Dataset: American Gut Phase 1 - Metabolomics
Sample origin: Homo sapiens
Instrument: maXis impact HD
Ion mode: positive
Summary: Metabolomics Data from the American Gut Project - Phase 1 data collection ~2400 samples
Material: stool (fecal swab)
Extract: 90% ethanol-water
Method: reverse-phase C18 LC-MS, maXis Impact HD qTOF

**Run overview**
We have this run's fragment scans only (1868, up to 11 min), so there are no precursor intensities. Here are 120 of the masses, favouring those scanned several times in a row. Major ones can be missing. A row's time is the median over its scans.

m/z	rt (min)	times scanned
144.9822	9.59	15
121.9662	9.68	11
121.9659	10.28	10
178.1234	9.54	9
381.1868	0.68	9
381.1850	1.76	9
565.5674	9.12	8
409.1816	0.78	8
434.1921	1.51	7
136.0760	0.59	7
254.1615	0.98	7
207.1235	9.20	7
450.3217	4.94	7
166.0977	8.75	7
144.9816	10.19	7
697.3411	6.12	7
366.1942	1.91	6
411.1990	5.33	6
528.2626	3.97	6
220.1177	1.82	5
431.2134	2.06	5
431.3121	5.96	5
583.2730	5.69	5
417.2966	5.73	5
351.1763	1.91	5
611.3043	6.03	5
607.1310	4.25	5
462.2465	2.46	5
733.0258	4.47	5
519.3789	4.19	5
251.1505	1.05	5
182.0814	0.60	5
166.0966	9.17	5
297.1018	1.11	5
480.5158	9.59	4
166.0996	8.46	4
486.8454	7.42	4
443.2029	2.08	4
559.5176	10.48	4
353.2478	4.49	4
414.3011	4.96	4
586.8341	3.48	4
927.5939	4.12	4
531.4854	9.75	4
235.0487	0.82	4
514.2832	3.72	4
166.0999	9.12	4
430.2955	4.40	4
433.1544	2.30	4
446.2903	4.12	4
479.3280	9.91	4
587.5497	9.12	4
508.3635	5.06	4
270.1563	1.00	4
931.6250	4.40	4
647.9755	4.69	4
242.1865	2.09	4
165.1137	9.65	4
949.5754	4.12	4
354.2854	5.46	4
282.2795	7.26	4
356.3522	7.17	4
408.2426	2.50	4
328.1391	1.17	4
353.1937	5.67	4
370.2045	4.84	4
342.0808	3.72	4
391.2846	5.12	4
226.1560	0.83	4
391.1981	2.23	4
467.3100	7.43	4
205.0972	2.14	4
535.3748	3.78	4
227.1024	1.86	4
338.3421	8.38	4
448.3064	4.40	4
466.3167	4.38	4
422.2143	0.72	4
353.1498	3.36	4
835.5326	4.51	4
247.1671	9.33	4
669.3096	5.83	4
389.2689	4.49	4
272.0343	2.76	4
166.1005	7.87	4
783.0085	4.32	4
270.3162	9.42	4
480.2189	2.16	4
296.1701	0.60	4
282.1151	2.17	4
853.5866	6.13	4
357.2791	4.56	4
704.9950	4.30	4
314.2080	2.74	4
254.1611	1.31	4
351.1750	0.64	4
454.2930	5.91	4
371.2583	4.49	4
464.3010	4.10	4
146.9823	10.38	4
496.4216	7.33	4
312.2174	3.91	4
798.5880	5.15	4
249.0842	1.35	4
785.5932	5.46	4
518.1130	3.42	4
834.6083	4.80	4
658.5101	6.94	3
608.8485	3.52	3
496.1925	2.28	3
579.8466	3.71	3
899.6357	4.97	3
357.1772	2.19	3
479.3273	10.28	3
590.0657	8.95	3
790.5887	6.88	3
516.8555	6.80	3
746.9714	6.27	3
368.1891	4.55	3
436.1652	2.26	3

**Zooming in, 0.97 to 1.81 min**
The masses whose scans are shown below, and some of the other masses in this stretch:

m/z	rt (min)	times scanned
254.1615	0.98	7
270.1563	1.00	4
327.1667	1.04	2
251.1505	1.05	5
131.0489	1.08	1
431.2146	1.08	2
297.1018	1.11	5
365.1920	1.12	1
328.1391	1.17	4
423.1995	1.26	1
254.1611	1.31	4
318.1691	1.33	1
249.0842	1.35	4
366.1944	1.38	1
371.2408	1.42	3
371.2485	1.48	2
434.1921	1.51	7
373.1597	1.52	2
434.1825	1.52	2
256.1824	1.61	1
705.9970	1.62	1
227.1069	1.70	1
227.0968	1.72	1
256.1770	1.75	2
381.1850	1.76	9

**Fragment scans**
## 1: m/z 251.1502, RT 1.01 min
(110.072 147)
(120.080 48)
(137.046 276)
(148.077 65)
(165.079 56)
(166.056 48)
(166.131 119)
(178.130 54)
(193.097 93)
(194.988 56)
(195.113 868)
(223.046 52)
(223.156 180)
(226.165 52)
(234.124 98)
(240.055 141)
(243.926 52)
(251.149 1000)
Losses from the precursor: NH3 to 234.124, CO to 223.156. Ranked ion formulas (unconfirmed): C12H19N4O2+ 0.89. Assuming C12H19N4O2+: fragments: 234.124 C12H16N3O2+, 223.156 C11H19N4O+, 195.113 C10H15N2O2+, 193.097 C10H13N2O2+, 137.046 C5H5N4O+, 110.072 C5H8N3+. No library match.

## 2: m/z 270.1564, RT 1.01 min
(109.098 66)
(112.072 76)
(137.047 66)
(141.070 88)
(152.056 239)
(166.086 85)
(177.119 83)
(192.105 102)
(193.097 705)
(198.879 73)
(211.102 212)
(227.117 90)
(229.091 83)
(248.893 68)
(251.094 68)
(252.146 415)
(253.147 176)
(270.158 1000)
Losses from the precursor: H2O to 252.146. Low-mass fragments fit 137.047 C5H5N4O+. No formula scored well. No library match.

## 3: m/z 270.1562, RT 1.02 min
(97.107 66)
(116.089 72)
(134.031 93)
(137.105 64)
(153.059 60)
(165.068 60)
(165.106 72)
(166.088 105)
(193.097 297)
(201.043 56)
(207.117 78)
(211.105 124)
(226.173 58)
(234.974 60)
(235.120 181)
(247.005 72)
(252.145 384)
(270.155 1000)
Losses from the precursor: H2O to 252.145, H2O + NH3 to 235.120. Assigned product ions: 252.145 C11H18N5O2+, 235.120 C11H15N4O2+, 193.097 C10H13N2O2+. Tentative composition C11H20N5O3+.

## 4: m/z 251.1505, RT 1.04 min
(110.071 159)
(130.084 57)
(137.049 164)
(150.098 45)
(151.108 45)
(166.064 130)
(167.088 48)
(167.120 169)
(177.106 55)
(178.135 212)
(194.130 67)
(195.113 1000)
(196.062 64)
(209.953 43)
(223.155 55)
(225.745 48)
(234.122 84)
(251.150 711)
C12H19N4O2+; most likely C12H18N4O2 as [M+H]+. No structure assigned. This scan alone may not settle the call. Estimated probability 0.85.
Structure candidates for C12H18N4O2 [M+H]+, most likely first:
- Cyclo(histidyl-leucyl), CC(C)CC1NC(=O)C(Cc2cnc[nH]2)NC1=O 0.18
- other 0.82

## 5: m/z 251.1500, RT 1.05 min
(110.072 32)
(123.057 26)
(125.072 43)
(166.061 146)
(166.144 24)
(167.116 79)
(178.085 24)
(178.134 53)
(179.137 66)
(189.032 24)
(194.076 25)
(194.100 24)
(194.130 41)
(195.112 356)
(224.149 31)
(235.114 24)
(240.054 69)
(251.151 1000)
Composition C12H19N4O2+; not identified further. This scan alone may not settle the call.

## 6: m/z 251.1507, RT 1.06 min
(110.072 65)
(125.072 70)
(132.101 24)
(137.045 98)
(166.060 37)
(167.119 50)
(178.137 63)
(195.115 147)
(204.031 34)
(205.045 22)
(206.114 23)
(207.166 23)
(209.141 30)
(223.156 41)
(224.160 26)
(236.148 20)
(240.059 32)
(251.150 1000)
Losses from the precursor: CO to 223.156, C2H2O to 209.141. Composition C12H19N4O2+; not identified further. This scan alone may not settle the call.

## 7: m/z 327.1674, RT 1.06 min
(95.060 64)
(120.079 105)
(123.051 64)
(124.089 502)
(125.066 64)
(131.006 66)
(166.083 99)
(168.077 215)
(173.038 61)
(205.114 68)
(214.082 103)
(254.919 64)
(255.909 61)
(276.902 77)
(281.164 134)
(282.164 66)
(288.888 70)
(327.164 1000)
Losses from the precursor: C8H13NO5 to 124.089. Low-mass fragments fit 168.077 C7H10N3O2+, 95.060 C5H7N2+. No formula scored well. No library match.

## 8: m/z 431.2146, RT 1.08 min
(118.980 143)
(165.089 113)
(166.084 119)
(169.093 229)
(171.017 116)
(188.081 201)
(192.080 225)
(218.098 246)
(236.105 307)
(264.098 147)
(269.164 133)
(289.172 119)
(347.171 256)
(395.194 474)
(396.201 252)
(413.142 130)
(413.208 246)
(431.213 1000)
Losses from the precursor: 2 H2O to 395.194. No formula scored well. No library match.

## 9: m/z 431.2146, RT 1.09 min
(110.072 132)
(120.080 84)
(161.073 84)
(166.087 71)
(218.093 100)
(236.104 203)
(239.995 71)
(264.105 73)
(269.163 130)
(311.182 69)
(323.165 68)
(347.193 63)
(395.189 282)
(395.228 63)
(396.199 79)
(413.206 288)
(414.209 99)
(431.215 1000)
Losses from the precursor: C6H10O5 to 269.163. No formula scored well. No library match.

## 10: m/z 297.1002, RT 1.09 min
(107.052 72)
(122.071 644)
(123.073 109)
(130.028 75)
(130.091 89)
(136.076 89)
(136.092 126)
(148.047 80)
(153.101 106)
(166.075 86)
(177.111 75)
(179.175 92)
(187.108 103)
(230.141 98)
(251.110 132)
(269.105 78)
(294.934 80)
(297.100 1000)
Losses from the precursor: CO to 269.105. Low-mass fragments fit 136.076 C8H10NO+, 122.071 C6H8N3+. No formula scored well. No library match.

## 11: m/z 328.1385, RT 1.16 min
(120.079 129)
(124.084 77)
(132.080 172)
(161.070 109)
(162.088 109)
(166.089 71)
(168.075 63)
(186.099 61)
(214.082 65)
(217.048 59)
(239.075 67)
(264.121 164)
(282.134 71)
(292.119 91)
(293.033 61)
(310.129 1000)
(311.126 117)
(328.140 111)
Fragment formulas: 310.129 C15H20NO6+, 292.119 C15H18NO5+, 282.134 C14H20NO5+. Composition C15H22NO7+; not identified further. Estimated probability 0.94.

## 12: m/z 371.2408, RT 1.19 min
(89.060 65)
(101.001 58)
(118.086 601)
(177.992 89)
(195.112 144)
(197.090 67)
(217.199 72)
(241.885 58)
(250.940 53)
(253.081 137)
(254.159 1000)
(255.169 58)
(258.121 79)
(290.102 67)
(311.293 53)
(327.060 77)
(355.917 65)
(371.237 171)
Low-mass fragments fit 118.086 C5H12NO2+, 89.060 C4H9O2+. No formula scored well. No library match.

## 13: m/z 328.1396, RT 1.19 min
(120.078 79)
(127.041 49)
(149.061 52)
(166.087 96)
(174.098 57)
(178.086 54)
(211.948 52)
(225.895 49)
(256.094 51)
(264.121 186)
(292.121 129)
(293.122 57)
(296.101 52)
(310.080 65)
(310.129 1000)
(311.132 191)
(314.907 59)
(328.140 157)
Losses from the precursor: H2O to 310.129. Fragments: 310.129 C15H20NO6+, 178.086 C10H12NO2+, 166.087 C9H12NO2+. Tentative composition C15H22NO7+. Estimated probability 0.90.

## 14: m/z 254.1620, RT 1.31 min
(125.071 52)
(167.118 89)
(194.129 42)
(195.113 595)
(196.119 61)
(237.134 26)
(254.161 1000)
Assigned product ions: 195.113 C10H15N2O2+, 167.118 C9H15N2O+, 125.071 C6H9N2O+. [M+H]+ of C11H19N5O2; a weak lead is Verpacamide A, NC(N)=NCCCC1NC(=O)C2CCCN2C1=O or something close to it. Estimated probability 0.59.

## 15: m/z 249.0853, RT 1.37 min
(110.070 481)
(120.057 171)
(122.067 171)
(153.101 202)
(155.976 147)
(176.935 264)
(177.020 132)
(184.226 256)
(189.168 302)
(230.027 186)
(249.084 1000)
Tentative composition C10H14N2NaO4+. Another ion of the same compound would help confirm this.

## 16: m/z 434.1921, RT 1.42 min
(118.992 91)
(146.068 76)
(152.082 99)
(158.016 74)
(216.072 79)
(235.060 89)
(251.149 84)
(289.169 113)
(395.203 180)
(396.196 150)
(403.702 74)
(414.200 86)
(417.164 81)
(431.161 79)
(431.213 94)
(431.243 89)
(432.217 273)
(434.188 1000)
Low-mass fragments fit 152.082 C7H10N3O+. No formula scored well. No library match.

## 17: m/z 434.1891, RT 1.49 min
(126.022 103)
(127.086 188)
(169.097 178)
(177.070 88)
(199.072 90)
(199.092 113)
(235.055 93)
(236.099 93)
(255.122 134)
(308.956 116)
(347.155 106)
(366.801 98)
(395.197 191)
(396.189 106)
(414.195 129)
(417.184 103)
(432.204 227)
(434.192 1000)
Fragment formulas: 347.155 C25H19N2+, 169.097 C8H13N2O2+, 127.086 C6H11N2O+. Tentative composition C25H28N3O2S+.

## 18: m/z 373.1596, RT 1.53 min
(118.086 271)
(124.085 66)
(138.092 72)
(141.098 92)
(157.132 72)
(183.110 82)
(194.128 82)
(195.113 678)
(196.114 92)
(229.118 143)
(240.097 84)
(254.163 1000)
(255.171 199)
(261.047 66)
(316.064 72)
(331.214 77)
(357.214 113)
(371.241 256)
Low-mass fragments fit 138.092 C8H12NO+, 118.086 C5H12NO2+. No formula scored well. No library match.

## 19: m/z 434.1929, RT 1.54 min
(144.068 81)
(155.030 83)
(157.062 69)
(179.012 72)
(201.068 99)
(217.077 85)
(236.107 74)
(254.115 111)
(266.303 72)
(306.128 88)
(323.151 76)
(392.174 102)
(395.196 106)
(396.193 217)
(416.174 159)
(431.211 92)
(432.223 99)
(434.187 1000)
Low-mass fragments fit 157.062 C6H9N2O3+. No formula scored well. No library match.

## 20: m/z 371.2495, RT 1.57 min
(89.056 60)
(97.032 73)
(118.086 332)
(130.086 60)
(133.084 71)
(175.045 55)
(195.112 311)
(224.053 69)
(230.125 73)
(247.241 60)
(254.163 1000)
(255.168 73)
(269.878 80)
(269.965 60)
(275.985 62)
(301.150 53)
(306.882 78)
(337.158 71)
Low-mass fragments fit 130.086 C6H12NO2+, 118.086 C5H12NO2+. No formula scored well. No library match.

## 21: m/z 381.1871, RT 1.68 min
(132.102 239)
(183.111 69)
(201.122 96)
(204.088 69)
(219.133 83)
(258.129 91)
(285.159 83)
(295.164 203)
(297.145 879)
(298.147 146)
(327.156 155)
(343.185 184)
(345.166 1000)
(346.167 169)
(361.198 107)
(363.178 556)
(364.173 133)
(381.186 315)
Peaks explained: 363.178 C15H27N2O8+, 345.166 C15H25N2O7+, 297.145 C14H21N2O5+, 132.102 C6H14NO2+. C15H29N2O9+; most likely C15H28N2O9 as [M+H]+. No structure assigned. Estimated probability 0.94.

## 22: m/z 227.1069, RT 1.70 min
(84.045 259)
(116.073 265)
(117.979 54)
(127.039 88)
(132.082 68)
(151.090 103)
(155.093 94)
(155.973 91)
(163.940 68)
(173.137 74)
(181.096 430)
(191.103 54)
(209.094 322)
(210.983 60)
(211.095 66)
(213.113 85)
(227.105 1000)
No formula scored well. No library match.

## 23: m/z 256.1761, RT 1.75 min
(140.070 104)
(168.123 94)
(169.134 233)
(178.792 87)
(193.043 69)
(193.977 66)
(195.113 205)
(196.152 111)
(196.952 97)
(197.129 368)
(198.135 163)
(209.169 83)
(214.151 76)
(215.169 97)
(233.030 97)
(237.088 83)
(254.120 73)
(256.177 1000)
Tentative composition C10H26NO6+. This scan alone may not settle the call.

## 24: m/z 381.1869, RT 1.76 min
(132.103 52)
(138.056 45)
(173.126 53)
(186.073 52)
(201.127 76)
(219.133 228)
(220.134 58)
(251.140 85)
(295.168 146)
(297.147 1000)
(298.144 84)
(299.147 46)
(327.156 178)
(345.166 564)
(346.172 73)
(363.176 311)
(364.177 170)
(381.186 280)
Losses from the precursor: H2O to 363.176, 2 H2O to 345.166, 3 H2O to 327.156. No formula scored well. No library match.

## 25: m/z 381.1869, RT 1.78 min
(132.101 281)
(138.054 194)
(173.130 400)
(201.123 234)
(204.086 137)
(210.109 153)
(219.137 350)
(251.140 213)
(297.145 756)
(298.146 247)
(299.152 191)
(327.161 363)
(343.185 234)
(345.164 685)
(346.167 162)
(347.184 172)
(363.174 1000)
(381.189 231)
Losses from the precursor: C6H12O6 to 201.123. Composition C15H29N2O9+; not identified further. This scan alone may not settle the call.

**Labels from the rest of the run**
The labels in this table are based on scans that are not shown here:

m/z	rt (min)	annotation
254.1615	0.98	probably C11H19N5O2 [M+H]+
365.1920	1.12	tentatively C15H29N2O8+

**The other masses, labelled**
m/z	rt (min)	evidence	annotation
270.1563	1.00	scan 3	tentatively C11H20N5O3+
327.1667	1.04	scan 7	unassigned
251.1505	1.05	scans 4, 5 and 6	probably C12H18N4O2 [M+H]+
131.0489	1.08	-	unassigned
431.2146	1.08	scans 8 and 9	unassigned
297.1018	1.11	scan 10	unassigned
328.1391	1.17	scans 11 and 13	C15H22NO7+
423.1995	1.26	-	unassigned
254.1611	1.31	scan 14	tentatively Verpacamide A or an isomer, C11H19N5O2 [M+H]+
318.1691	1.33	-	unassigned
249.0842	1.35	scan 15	tentatively C10H14N2NaO4+
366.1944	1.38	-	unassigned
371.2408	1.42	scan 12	unassigned
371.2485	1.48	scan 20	unassigned
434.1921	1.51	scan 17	tentatively C25H28N3O2S+
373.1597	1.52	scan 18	unassigned
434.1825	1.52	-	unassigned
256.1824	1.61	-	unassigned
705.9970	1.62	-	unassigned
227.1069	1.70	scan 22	unassigned
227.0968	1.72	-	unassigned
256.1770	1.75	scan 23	tentatively C10H26NO6+
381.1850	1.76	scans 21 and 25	probably C15H28N2O9 [M+H]+